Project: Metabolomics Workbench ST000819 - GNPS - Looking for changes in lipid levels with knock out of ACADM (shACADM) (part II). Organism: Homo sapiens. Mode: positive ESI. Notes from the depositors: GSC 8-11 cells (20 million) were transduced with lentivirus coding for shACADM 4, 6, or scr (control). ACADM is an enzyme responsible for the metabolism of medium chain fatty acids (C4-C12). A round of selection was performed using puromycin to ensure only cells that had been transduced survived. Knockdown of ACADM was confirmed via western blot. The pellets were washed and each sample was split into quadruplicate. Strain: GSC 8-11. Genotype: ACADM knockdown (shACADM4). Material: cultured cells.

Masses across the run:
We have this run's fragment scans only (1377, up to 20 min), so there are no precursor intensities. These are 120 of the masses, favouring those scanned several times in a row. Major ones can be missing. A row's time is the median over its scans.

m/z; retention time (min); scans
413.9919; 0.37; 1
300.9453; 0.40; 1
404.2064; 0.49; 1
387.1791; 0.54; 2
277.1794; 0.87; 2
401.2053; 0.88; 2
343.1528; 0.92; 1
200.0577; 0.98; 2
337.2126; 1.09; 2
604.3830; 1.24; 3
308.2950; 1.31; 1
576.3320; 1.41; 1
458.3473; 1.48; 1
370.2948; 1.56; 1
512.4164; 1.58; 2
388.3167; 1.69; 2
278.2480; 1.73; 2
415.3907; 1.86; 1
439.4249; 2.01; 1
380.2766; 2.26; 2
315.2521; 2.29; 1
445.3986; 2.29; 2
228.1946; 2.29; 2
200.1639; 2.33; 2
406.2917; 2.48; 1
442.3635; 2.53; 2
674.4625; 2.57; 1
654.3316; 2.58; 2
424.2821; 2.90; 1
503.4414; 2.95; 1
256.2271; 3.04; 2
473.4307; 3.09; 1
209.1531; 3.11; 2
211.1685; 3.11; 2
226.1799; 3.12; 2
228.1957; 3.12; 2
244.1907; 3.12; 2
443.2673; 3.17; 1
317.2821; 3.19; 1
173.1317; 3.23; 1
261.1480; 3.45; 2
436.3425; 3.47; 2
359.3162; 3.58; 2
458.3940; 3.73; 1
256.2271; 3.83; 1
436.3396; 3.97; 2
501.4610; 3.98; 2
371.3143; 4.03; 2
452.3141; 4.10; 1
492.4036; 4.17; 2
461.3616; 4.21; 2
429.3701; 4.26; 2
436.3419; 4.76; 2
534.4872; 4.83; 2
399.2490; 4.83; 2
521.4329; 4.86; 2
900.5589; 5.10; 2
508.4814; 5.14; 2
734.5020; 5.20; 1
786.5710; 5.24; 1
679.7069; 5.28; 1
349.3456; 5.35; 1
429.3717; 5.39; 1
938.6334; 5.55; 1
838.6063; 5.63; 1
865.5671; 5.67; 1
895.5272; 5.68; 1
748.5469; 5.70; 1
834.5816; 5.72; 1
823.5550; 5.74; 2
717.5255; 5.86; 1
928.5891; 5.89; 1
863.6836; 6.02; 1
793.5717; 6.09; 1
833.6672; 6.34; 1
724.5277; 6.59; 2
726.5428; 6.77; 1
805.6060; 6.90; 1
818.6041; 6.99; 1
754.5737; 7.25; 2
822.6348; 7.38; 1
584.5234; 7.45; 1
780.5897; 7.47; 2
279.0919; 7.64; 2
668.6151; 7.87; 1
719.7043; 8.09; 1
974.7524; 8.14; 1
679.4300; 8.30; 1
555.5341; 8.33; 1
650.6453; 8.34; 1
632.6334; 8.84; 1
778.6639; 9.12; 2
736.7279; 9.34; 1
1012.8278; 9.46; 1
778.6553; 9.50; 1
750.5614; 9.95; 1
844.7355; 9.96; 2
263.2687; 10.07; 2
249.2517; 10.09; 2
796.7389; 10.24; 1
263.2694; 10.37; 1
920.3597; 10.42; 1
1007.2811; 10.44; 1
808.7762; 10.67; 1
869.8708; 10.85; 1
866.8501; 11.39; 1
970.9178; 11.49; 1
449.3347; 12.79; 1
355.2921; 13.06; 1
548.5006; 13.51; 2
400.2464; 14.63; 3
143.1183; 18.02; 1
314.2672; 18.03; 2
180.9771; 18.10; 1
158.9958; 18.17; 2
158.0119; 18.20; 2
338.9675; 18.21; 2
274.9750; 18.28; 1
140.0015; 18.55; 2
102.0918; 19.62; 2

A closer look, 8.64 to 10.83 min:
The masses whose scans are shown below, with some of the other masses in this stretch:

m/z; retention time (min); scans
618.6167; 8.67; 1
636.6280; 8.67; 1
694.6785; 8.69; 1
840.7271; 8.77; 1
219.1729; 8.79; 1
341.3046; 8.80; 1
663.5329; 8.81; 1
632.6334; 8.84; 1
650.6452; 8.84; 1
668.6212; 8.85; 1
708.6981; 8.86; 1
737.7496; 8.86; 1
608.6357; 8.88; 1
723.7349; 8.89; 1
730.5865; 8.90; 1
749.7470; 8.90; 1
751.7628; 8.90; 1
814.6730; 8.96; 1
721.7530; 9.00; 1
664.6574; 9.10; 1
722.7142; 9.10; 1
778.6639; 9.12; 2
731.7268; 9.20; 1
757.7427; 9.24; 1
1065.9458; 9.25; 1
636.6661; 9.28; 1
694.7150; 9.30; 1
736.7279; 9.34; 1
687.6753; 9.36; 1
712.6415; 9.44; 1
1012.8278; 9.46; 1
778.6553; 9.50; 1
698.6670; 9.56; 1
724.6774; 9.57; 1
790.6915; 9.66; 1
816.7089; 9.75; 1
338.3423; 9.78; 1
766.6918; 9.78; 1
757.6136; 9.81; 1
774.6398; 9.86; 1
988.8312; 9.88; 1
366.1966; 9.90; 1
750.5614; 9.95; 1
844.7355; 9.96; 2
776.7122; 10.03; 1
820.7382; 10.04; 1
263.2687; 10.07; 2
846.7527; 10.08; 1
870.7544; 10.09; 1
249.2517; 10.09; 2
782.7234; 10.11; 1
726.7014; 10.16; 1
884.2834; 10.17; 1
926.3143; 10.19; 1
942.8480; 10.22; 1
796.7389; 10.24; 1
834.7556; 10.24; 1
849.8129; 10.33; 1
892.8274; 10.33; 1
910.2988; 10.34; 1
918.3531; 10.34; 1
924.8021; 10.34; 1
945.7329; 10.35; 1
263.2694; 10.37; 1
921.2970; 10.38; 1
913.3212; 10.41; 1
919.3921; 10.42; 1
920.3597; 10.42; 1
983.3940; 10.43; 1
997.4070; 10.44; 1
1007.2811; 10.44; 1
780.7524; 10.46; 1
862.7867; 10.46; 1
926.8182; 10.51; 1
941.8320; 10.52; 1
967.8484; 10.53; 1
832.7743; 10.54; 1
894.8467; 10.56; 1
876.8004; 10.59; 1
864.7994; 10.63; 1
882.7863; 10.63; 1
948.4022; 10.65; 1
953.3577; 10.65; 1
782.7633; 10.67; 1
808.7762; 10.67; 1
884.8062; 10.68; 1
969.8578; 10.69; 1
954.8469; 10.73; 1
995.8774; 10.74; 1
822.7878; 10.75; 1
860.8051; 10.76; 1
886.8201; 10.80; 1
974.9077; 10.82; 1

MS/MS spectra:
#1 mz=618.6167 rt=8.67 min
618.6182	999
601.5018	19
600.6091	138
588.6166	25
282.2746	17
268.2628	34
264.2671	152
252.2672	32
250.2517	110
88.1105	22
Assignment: The ion is C41H80NO2+. Class: Sphingolipids.
Peak formulas, by exact mass:
  m/z 250.2517 C17H32N+
  m/z 252.2672 C17H34N+
  m/z 264.2671 C18H34N+
  m/z 268.2628 C17H34NO+
  m/z 600.6091 C41H78NO+ (loss of H2O)
  m/z 618.6182 precursor

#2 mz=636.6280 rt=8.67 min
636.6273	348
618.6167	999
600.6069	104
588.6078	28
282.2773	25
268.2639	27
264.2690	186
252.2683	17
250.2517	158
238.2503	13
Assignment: Tentatively the lipid Cer 41:1;O2 (C41H81NO3, [M+H]+).
Peak formulas, by exact mass:
  m/z 250.2517 C17H32N+
  m/z 264.2690 C18H34N+
  m/z 600.6069 C41H78NO+ (loss of 2 H2O)
  m/z 618.6167 C41H80NO2+ (loss of H2O)
  m/z 636.6273 precursor

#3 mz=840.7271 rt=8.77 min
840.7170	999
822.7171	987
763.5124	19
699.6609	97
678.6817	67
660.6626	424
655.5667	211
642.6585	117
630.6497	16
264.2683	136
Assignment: Likely formula C50H97NO8 ([M+H]+, ion C50H98NO8+).
Peak formulas, by exact mass:
  m/z 264.2683 C18H34N+
  m/z 642.6585 C44H84NO+ (loss of C6H14O7)
  m/z 660.6626 C44H86NO2+ (loss of C6H12O6)
  m/z 699.6609 C47H87O3+
  m/z 822.7171 C50H96NO7+ (loss of H2O)

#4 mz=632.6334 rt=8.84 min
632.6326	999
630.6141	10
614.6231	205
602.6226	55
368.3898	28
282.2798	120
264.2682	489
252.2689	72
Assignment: The ion is C42H82NO2+. Class: Sphingolipids.
Peak formulas, by exact mass:
  m/z 252.2689 C17H34N+
  m/z 264.2682 C18H34N+
  m/z 282.2798 C18H36NO+
  m/z 368.3898 C24H50NO+
  m/z 602.6226 C41H80NO+ (loss of CH2O)
  m/z 614.6231 C42H80NO+ (loss of H2O)
  m/z 632.6326 precursor

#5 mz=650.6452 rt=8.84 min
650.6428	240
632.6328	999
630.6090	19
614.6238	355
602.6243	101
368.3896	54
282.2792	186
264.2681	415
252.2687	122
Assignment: The fragments point to ceramide: Cer 18:1;O2/24:0, C42H83NO3, [M+H]+.
Peak formulas, by exact mass:
  m/z 252.2687 C17H34N+
  m/z 264.2681 C18H34N+
  m/z 282.2792 C18H36NO+
  m/z 368.3896 C24H50NO+
  m/z 602.6243 C41H80NO+ (loss of CH4O2)
  m/z 614.6238 C42H80NO+ (loss of 2 H2O)
  m/z 632.6328 C42H82NO2+ (loss of H2O)
  m/z 650.6428 precursor

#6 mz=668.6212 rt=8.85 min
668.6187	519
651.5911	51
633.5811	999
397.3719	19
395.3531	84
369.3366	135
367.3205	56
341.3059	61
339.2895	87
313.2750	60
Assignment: Likely formula C41H78O5 ([M+NH4]+, ion C41H82NO5+). Class: Glycerolipids.
Peak formulas, by exact mass:
  m/z 313.2750 C19H37O3+
  m/z 339.2895 C21H39O3+
  m/z 341.3059 C21H41O3+
  m/z 367.3205 C23H43O3+
  m/z 369.3366 C23H45O3+
  m/z 395.3531 C25H47O3+
  m/z 633.5811 C41H77O4+ (loss of H2O + NH3)
  m/z 651.5911 C41H79O5+ (loss of NH3)
  m/z 668.6187 precursor

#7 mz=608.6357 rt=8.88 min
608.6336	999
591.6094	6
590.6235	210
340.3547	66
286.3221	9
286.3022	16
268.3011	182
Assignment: Likely formula C40H81NO2 ([M+H]+, ion C40H82NO2+).
Peak formulas, by exact mass:
  m/z 268.3011 C18H38N+
  m/z 590.6235 C40H80NO+ (loss of H2O)
  m/z 608.6336 precursor

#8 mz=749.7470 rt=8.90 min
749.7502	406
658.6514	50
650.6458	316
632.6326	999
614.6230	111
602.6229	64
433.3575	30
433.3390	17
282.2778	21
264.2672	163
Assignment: [M+NH4]+ of Cer 48:2;O2, C48H93NO3.
Peak formulas, by exact mass:
  m/z 264.2672 C18H34N+
  m/z 602.6229 C41H80NO+ (loss of C7H17NO2)
  m/z 632.6326 C42H82NO2+ (loss of C6H15NO)
  m/z 650.6458 C42H84NO3+ (loss of C6H13N)
  m/z 749.7502 precursor

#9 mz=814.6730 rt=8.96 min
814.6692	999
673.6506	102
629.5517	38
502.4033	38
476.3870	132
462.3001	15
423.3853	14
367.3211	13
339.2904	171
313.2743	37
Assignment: The ion is C47H93NO7P+. Class: Glycerophospholipids.
Peak formulas, by exact mass:
  m/z 313.2743 C19H37O3+
  m/z 339.2904 C21H39O3+
  m/z 367.3211 C23H43O3+
  m/z 462.3001 C23H45NO6P+
  m/z 476.3870 C26H55NO4P+
  m/z 502.4033 C28H57NO4P+
  m/z 673.6506 C45H85O3+ (loss of C2H8NO4P)
  m/z 814.6692 precursor

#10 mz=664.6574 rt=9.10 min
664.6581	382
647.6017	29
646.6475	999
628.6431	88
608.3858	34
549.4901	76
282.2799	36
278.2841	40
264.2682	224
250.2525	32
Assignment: Likely formula C43H85NO3 ([M+H]+, ion C43H86NO3+). Class: Sphingolipids.
Peak formulas, by exact mass:
  m/z 264.2682 C18H34N+
  m/z 646.6475 C43H84NO2+ (loss of H2O)
  m/z 664.6581 precursor

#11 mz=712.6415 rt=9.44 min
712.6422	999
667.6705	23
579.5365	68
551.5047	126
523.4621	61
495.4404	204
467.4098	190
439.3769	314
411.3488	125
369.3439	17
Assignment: Lipid: TG 40:0 (C43H82O6, [M+NH4]+).
Peak formulas, by exact mass:
  m/z 411.3488 C25H47O4+
  m/z 439.3769 C27H51O4+
  m/z 467.4098 C29H55O4+
  m/z 495.4404 C31H59O4+
  m/z 551.5047 C35H67O4+ (loss of C8H19NO2)
  m/z 579.5365 C37H71O4+ (loss of C6H15NO2)
  m/z 712.6422 precursor

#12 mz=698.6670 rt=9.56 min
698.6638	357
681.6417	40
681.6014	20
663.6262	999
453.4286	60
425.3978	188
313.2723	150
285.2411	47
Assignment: Best ion formula, uncertain: C43H88NO5+.
Peak formulas, by exact mass:
  m/z 285.2411 C17H33O3+
  m/z 313.2723 C19H37O3+
  m/z 425.3978 C27H53O3+
  m/z 453.4286 C29H57O3+
  m/z 663.6262 C43H83O4+ (loss of H2O + NH3)
  m/z 698.6638 precursor

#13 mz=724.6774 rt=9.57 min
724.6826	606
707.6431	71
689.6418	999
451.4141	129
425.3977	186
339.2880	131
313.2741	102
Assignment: Likely formula C45H86O5 ([M+NH4]+, ion C45H90NO5+). Class: Glycerolipids.
Peak formulas, by exact mass:
  m/z 313.2741 C19H37O3+
  m/z 339.2880 C21H39O3+
  m/z 425.3977 C27H53O3+
  m/z 451.4141 C29H55O3+
  m/z 689.6418 C45H85O4+ (loss of H2O + NH3)
  m/z 724.6826 precursor

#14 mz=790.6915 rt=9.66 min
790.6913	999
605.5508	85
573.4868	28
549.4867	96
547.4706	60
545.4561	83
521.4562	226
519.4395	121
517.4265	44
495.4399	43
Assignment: triacylglycerol; TG 46:3; C49H88O6; [M+NH4]+.
Peak formulas, by exact mass:
  m/z 495.4399 C31H59O4+
  m/z 517.4265 C33H57O4+
  m/z 519.4395 C33H59O4+
  m/z 521.4562 C33H61O4+
  m/z 545.4561 C35H61O4+
  m/z 547.4706 C35H63O4+
  m/z 549.4867 C35H65O4+
  m/z 573.4868 C37H65O4+
  m/z 605.5508 C39H73O4+ (loss of C10H19NO2)
  m/z 790.6913 precursor

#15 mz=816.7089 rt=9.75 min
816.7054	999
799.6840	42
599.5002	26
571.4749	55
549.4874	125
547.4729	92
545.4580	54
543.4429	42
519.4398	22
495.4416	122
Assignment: [M+NH4]+ of TG 48:4, C51H90O6 (rule-based lipid annotation).
Peak formulas, by exact mass:
  m/z 495.4416 C31H59O4+
  m/z 519.4398 C33H59O4+
  m/z 543.4429 C35H59O4+
  m/z 545.4580 C35H61O4+
  m/z 547.4729 C35H63O4+
  m/z 549.4874 C35H65O4+
  m/z 571.4749 C37H63O4+
  m/z 599.5002 C39H67O4+
  m/z 799.6840 C51H91O6+ (loss of NH3)
  m/z 816.7054 precursor

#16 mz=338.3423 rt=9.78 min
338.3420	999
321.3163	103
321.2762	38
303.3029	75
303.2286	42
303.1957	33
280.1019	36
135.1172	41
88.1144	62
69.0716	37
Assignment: The ion is C22H44NO+.

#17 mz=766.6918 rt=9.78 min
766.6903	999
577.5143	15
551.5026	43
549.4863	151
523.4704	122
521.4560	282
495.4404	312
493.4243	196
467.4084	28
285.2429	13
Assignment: Lipid: TG 44:1 (C47H88O6, [M+NH4]+).
Peak formulas, by exact mass:
  m/z 285.2429 C17H33O3+
  m/z 467.4084 C29H55O4+
  m/z 493.4243 C31H57O4+
  m/z 495.4404 C31H59O4+
  m/z 521.4560 C33H61O4+
  m/z 523.4704 C33H63O4+
  m/z 549.4863 C35H65O4+
  m/z 551.5026 C35H67O4+
  m/z 766.6903 precursor

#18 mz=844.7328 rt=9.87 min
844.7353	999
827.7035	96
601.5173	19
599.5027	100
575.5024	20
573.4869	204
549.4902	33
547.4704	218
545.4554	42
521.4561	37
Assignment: The ion is C53H98NO6+.
Peak formulas, by exact mass:
  m/z 521.4561 C33H61O4+
  m/z 545.4554 C35H61O4+
  m/z 547.4704 C35H63O4+
  m/z 549.4902 C35H65O4+
  m/z 573.4869 C37H65O4+
  m/z 575.5024 C37H67O4+
  m/z 599.5027 C39H67O4+
  m/z 601.5173 C39H69O4+
  m/z 844.7353 precursor

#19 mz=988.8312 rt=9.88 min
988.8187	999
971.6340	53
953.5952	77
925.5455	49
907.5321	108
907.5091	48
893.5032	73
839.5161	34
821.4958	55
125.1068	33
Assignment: Best ion formula, uncertain: C64H110NO6+.

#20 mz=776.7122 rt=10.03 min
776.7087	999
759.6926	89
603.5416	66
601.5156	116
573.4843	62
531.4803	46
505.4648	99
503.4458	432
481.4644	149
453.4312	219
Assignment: Best ion formula, uncertain: C49H94NO5+.
Peak formulas, by exact mass:
  m/z 453.4312 C29H57O3+
  m/z 481.4644 C31H61O3+
  m/z 503.4458 C33H59O3+
  m/z 531.4803 C35H63O3+
  m/z 776.7087 precursor

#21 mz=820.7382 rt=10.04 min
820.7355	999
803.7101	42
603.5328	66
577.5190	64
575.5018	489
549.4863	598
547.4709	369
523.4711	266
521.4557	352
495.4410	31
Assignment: Lipid: TG 48:2 (C51H94O6, [M+NH4]+).
Peak formulas, by exact mass:
  m/z 495.4410 C31H59O4+
  m/z 521.4557 C33H61O4+
  m/z 523.4711 C33H63O4+
  m/z 547.4709 C35H63O4+
  m/z 549.4863 C35H65O4+
  m/z 575.5018 C37H67O4+
  m/z 577.5190 C37H69O4+
  m/z 603.5328 C39H71O4+
  m/z 803.7101 C51H95O6+ (loss of NH3)
  m/z 820.7355 precursor

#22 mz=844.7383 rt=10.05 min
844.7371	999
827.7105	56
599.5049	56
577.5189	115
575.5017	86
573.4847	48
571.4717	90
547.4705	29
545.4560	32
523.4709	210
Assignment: triacylglycerol; TG 50:4; C53H94O6; [M+NH4]+.
Peak formulas, by exact mass:
  m/z 523.4709 C33H63O4+
  m/z 545.4560 C35H61O4+
  m/z 547.4705 C35H63O4+
  m/z 571.4717 C37H63O4+
  m/z 573.4847 C37H65O4+
  m/z 575.5017 C37H67O4+
  m/z 577.5189 C37H69O4+
  m/z 599.5049 C39H67O4+
  m/z 827.7105 C53H95O6+ (loss of NH3)
  m/z 844.7371 precursor

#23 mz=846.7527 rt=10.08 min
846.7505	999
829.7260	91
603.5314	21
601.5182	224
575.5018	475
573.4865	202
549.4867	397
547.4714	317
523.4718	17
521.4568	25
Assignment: [M+NH4]+ of TG 50:3, C53H96O6 (rule-based lipid annotation).
Peak formulas, by exact mass:
  m/z 521.4568 C33H61O4+
  m/z 547.4714 C35H63O4+
  m/z 549.4867 C35H65O4+
  m/z 573.4865 C37H65O4+
  m/z 575.5018 C37H67O4+
  m/z 601.5182 C39H69O4+
  m/z 603.5314 C39H71O4+
  m/z 829.7260 C53H97O6+ (loss of NH3)
  m/z 846.7505 precursor

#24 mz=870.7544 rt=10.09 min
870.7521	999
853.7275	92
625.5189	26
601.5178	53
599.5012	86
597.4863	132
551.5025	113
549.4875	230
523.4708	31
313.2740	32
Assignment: Level 3: TG 52:5 | C55H96O6 | [M+NH4]+. Only the total of carbons and double bonds is known.
Peak formulas, by exact mass:
  m/z 313.2740 C19H37O3+
  m/z 523.4708 C33H63O4+
  m/z 549.4875 C35H65O4+
  m/z 551.5025 C35H67O4+
  m/z 597.4863 C39H65O4+
  m/z 599.5012 C39H67O4+
  m/z 601.5178 C39H69O4+
  m/z 625.5189 C41H69O4+
  m/z 853.7275 C55H97O6+ (loss of NH3)
  m/z 870.7521 precursor

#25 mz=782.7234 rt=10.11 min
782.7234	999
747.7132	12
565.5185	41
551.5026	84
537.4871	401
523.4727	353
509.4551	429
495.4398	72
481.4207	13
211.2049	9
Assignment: Lipid: TG 45:0 (C48H92O6, [M+NH4]+).
Peak formulas, by exact mass:
  m/z 495.4398 C31H59O4+
  m/z 509.4551 C32H61O4+
  m/z 523.4727 C33H63O4+
  m/z 537.4871 C34H65O4+
  m/z 551.5026 C35H67O4+
  m/z 565.5185 C36H69O4+
  m/z 782.7234 precursor

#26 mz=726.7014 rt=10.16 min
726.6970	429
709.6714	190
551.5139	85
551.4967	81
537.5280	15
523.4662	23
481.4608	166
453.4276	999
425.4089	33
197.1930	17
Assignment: Best ion formula, uncertain: C45H92NO5+.
Peak formulas, by exact mass:
  m/z 453.4276 C29H57O3+
  m/z 481.4608 C31H61O3+
  m/z 709.6714 C45H89O5+ (loss of NH3)
  m/z 726.6970 precursor

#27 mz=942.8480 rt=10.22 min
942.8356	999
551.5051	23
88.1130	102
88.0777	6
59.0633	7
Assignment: Best ion formula, uncertain: C60H112NO6+.
Peak formulas, by exact mass:
  m/z 88.1130 C5H14N+
  m/z 551.5051 C35H67O4+

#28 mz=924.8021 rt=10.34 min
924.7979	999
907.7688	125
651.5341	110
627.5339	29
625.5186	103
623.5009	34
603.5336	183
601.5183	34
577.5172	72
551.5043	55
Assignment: [M+NH4]+ of TG 56:6, C59H102O6 (rule-based lipid annotation).
Peak formulas, by exact mass:
  m/z 551.5043 C35H67O4+
  m/z 577.5172 C37H69O4+
  m/z 601.5183 C39H69O4+
  m/z 603.5336 C39H71O4+
  m/z 623.5009 C41H67O4+
  m/z 625.5186 C41H69O4+
  m/z 627.5339 C41H71O4+
  m/z 651.5341 C43H71O4+
  m/z 907.7688 C59H103O6+ (loss of NH3)
  m/z 924.7979 precursor

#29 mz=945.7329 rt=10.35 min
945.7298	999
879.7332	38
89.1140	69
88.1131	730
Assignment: Appears at about the same time as scan 28, and the two masses fit one molecule, C59H102O6, as [M+NH4]+ there and [M+K]+ here. The ion is then C59H102KO6+.

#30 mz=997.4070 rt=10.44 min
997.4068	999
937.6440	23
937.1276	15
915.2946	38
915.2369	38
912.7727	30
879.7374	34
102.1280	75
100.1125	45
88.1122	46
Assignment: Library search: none. Formula: undetermined. Fragments with one fitting formula: 102.1280 C6H16N+, 100.1125 C6H14N+, 88.1122 C5H14N+.

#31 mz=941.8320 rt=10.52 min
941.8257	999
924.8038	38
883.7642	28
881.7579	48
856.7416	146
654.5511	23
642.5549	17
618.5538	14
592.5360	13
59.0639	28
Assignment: Best ion formula, uncertain: C59H109N2O6+. This ion alone may not settle the call.
Peak formulas, by exact mass:
  m/z 856.7416 C54H98NO6+ (loss of C5H11N)
  m/z 881.7579 C57H101O6+ (loss of C2H8N2)
  m/z 883.7642 C56H101NO6+•
  m/z 924.8038 C59H106NO6+ (loss of NH3)
  m/z 941.8257 precursor

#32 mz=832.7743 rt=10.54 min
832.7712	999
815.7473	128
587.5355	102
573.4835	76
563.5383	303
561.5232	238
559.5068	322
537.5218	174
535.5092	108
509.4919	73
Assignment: Best ion formula, uncertain: C53H102NO5+.
Peak formulas, by exact mass:
  m/z 509.4919 C33H65O3+
  m/z 535.5092 C35H67O3+
  m/z 537.5218 C35H69O3+
  m/z 559.5068 C37H67O3+
  m/z 561.5232 C37H69O3+
  m/z 563.5383 C37H71O3+
  m/z 587.5355 C39H71O3+
  m/z 815.7473 C53H99O5+ (loss of NH3)
  m/z 832.7712 precursor

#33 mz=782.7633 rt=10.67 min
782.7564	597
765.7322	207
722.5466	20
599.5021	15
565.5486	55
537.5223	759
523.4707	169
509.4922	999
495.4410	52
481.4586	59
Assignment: Likely formula C49H96O5 ([M+NH4]+, ion C49H100NO5+).
Peak formulas, by exact mass:
  m/z 481.4586 C31H61O3+
  m/z 509.4922 C33H65O3+
  m/z 537.5223 C35H69O3+
  m/z 765.7322 C49H97O5+ (loss of NH3)
  m/z 782.7564 precursor

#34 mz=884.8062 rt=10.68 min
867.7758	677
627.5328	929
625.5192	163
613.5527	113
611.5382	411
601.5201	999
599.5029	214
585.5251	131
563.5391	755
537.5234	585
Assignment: Likely formula C57H102O5 ([M+NH4]+, ion C57H106NO5+). Class: Glycerolipids.
Peak formulas, by exact mass:
  m/z 537.5234 C35H69O3+
  m/z 563.5391 C37H71O3+
  m/z 585.5251 C39H69O3+
  m/z 599.5029 C39H67O4+
  m/z 601.5201 C39H69O4+
  m/z 611.5382 C41H71O3+
  m/z 613.5527 C41H73O3+
  m/z 627.5328 C41H71O4+
  m/z 867.7758 C57H103O5+ (loss of NH3)

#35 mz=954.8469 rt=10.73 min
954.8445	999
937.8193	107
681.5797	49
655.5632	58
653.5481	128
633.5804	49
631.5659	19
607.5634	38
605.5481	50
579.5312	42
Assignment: triacylglycerol; TG 58:5; C61H108O6; [M+NH4]+.
Peak formulas, by exact mass:
  m/z 579.5312 C37H71O4+
  m/z 605.5481 C39H73O4+
  m/z 607.5634 C39H75O4+
  m/z 631.5659 C41H75O4+
  m/z 633.5804 C41H77O4+
  m/z 653.5481 C43H73O4+
  m/z 655.5632 C43H75O4+
  m/z 681.5797 C45H77O4+
  m/z 937.8193 C61H109O6+ (loss of NH3)
  m/z 954.8445 precursor

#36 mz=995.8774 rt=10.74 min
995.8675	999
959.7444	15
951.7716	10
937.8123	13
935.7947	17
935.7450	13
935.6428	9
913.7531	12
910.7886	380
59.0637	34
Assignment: The ion is C63H115N2O6+. This ion alone may not settle the call.
Peak formulas, by exact mass:
  m/z 910.7886 C58H104NO6+ (loss of C5H11N)
  m/z 995.8675 precursor

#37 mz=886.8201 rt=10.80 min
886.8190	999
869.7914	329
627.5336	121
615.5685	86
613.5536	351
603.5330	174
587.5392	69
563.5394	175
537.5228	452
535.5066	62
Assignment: Best ion formula, uncertain: C57H108NO5+.
Peak formulas, by exact mass:
  m/z 535.5066 C35H67O3+
  m/z 537.5228 C35H69O3+
  m/z 563.5394 C37H71O3+
  m/z 587.5392 C39H71O3+
  m/z 603.5330 C39H71O4+
  m/z 613.5536 C41H73O3+
  m/z 615.5685 C41H75O3+
  m/z 869.7914 C57H105O5+ (loss of NH3)
  m/z 886.8190 precursor

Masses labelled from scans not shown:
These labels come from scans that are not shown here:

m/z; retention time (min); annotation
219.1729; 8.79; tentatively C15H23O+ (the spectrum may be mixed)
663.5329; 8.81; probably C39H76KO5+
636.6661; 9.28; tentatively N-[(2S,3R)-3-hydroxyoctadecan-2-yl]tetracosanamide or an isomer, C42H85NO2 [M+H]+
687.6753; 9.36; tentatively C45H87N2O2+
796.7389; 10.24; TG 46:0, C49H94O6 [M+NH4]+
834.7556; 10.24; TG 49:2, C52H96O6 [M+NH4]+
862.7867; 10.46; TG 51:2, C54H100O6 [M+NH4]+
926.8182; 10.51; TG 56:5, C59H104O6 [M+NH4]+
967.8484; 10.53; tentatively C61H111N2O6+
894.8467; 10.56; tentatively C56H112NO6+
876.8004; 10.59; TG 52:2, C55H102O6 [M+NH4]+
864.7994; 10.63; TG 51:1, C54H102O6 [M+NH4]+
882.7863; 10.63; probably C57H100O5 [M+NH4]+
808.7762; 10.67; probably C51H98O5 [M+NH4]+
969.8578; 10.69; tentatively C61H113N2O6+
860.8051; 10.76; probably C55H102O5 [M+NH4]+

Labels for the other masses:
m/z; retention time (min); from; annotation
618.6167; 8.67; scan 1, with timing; probably [M+H-H2O]+ of the molecule that gives 636.6280 (tentatively Cer 41:1;O2)
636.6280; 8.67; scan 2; tentatively Cer 41:1;O2, C41H81NO3 [M+H]+
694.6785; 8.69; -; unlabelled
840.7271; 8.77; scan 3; probably C50H97NO8 [M+H]+
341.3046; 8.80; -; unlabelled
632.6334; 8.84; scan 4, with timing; probably [M+H-H2O]+ of the molecule that gives 650.6452 (Cer 18:1;O2/24:0)
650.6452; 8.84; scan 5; Cer 18:1;O2/24:0, C42H83NO3 [M+H]+
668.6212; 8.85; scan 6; probably C41H78O5 [M+NH4]+
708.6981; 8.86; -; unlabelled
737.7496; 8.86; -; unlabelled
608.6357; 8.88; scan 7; probably C40H81NO2 [M+H]+
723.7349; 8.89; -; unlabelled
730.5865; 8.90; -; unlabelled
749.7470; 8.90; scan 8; Cer 48:2;O2, C48H93NO3 [M+NH4]+
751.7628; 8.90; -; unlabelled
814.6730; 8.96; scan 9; C47H93NO7P+
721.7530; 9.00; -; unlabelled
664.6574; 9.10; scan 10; probably C43H85NO3 [M+H]+
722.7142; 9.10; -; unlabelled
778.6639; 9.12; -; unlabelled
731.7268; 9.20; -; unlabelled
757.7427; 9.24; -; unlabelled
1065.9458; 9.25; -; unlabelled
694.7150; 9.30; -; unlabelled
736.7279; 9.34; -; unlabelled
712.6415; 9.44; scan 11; TG 40:0, C43H82O6 [M+NH4]+
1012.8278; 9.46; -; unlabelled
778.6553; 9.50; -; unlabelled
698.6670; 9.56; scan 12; tentatively C43H88NO5+
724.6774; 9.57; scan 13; probably C45H86O5 [M+NH4]+
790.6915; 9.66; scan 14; TG 46:3, C49H88O6 [M+NH4]+
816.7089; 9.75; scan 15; TG 48:4, C51H90O6 [M+NH4]+
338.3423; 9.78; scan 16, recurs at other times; probably C22H44NO+ (perhaps background, or a peak's tail)
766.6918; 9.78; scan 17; TG 44:1, C47H88O6 [M+NH4]+
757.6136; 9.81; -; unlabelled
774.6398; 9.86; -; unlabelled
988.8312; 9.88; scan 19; tentatively C64H110NO6+
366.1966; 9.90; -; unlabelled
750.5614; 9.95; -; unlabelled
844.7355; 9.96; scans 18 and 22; TG 50:4, C53H94O6 [M+NH4]+
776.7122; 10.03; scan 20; tentatively C49H94NO5+
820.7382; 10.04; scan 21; TG 48:2, C51H94O6 [M+NH4]+
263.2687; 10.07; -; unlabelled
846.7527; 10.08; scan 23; TG 50:3, C53H96O6 [M+NH4]+
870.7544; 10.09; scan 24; TG 52:5, C55H96O6 [M+NH4]+
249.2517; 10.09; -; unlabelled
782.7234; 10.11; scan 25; TG 45:0, C48H92O6 [M+NH4]+
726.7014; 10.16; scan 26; tentatively C45H92NO5+
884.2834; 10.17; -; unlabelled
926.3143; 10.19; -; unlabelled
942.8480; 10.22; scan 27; tentatively C60H112NO6+
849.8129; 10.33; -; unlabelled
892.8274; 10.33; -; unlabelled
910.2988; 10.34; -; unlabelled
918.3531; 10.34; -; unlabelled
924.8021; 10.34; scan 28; TG 56:6, C59H102O6 [M+NH4]+
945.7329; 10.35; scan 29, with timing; probably [M+K]+ of the molecule that gives 924.8021 (TG 56:6)
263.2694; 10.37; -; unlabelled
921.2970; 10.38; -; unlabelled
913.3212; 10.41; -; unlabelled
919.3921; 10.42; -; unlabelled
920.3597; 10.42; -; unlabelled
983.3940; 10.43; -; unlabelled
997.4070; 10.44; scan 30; unlabelled
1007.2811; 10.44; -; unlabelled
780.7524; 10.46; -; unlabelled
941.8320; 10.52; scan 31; tentatively C59H109N2O6+
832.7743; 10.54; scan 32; tentatively C53H102NO5+
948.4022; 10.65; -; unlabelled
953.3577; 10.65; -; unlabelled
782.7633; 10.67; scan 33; probably C49H96O5 [M+NH4]+
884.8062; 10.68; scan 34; probably C57H102O5 [M+NH4]+
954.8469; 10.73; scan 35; TG 58:5, C61H108O6 [M+NH4]+
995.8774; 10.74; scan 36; probably C63H115N2O6+
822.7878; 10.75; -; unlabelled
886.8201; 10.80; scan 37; tentatively C57H108NO5+
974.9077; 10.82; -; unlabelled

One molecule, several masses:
- At 8.67 min, 2 masses probably come from one molecule, tentatively Cer 41:1;O2 (C41H81NO3): 636.6280 [M+H]+ and 618.6167 [M+H-H2O]+.
- At 8.84 min, 2 masses probably come from one molecule, Cer 18:1;O2/24:0 (C42H83NO3): 650.6452 [M+H]+ and 632.6334 [M+H-H2O]+.
- At 10.34 min, 2 masses probably come from one molecule, TG 56:6 (C59H102O6): 924.8021 [M+NH4]+ and 945.7329 [M+K]+.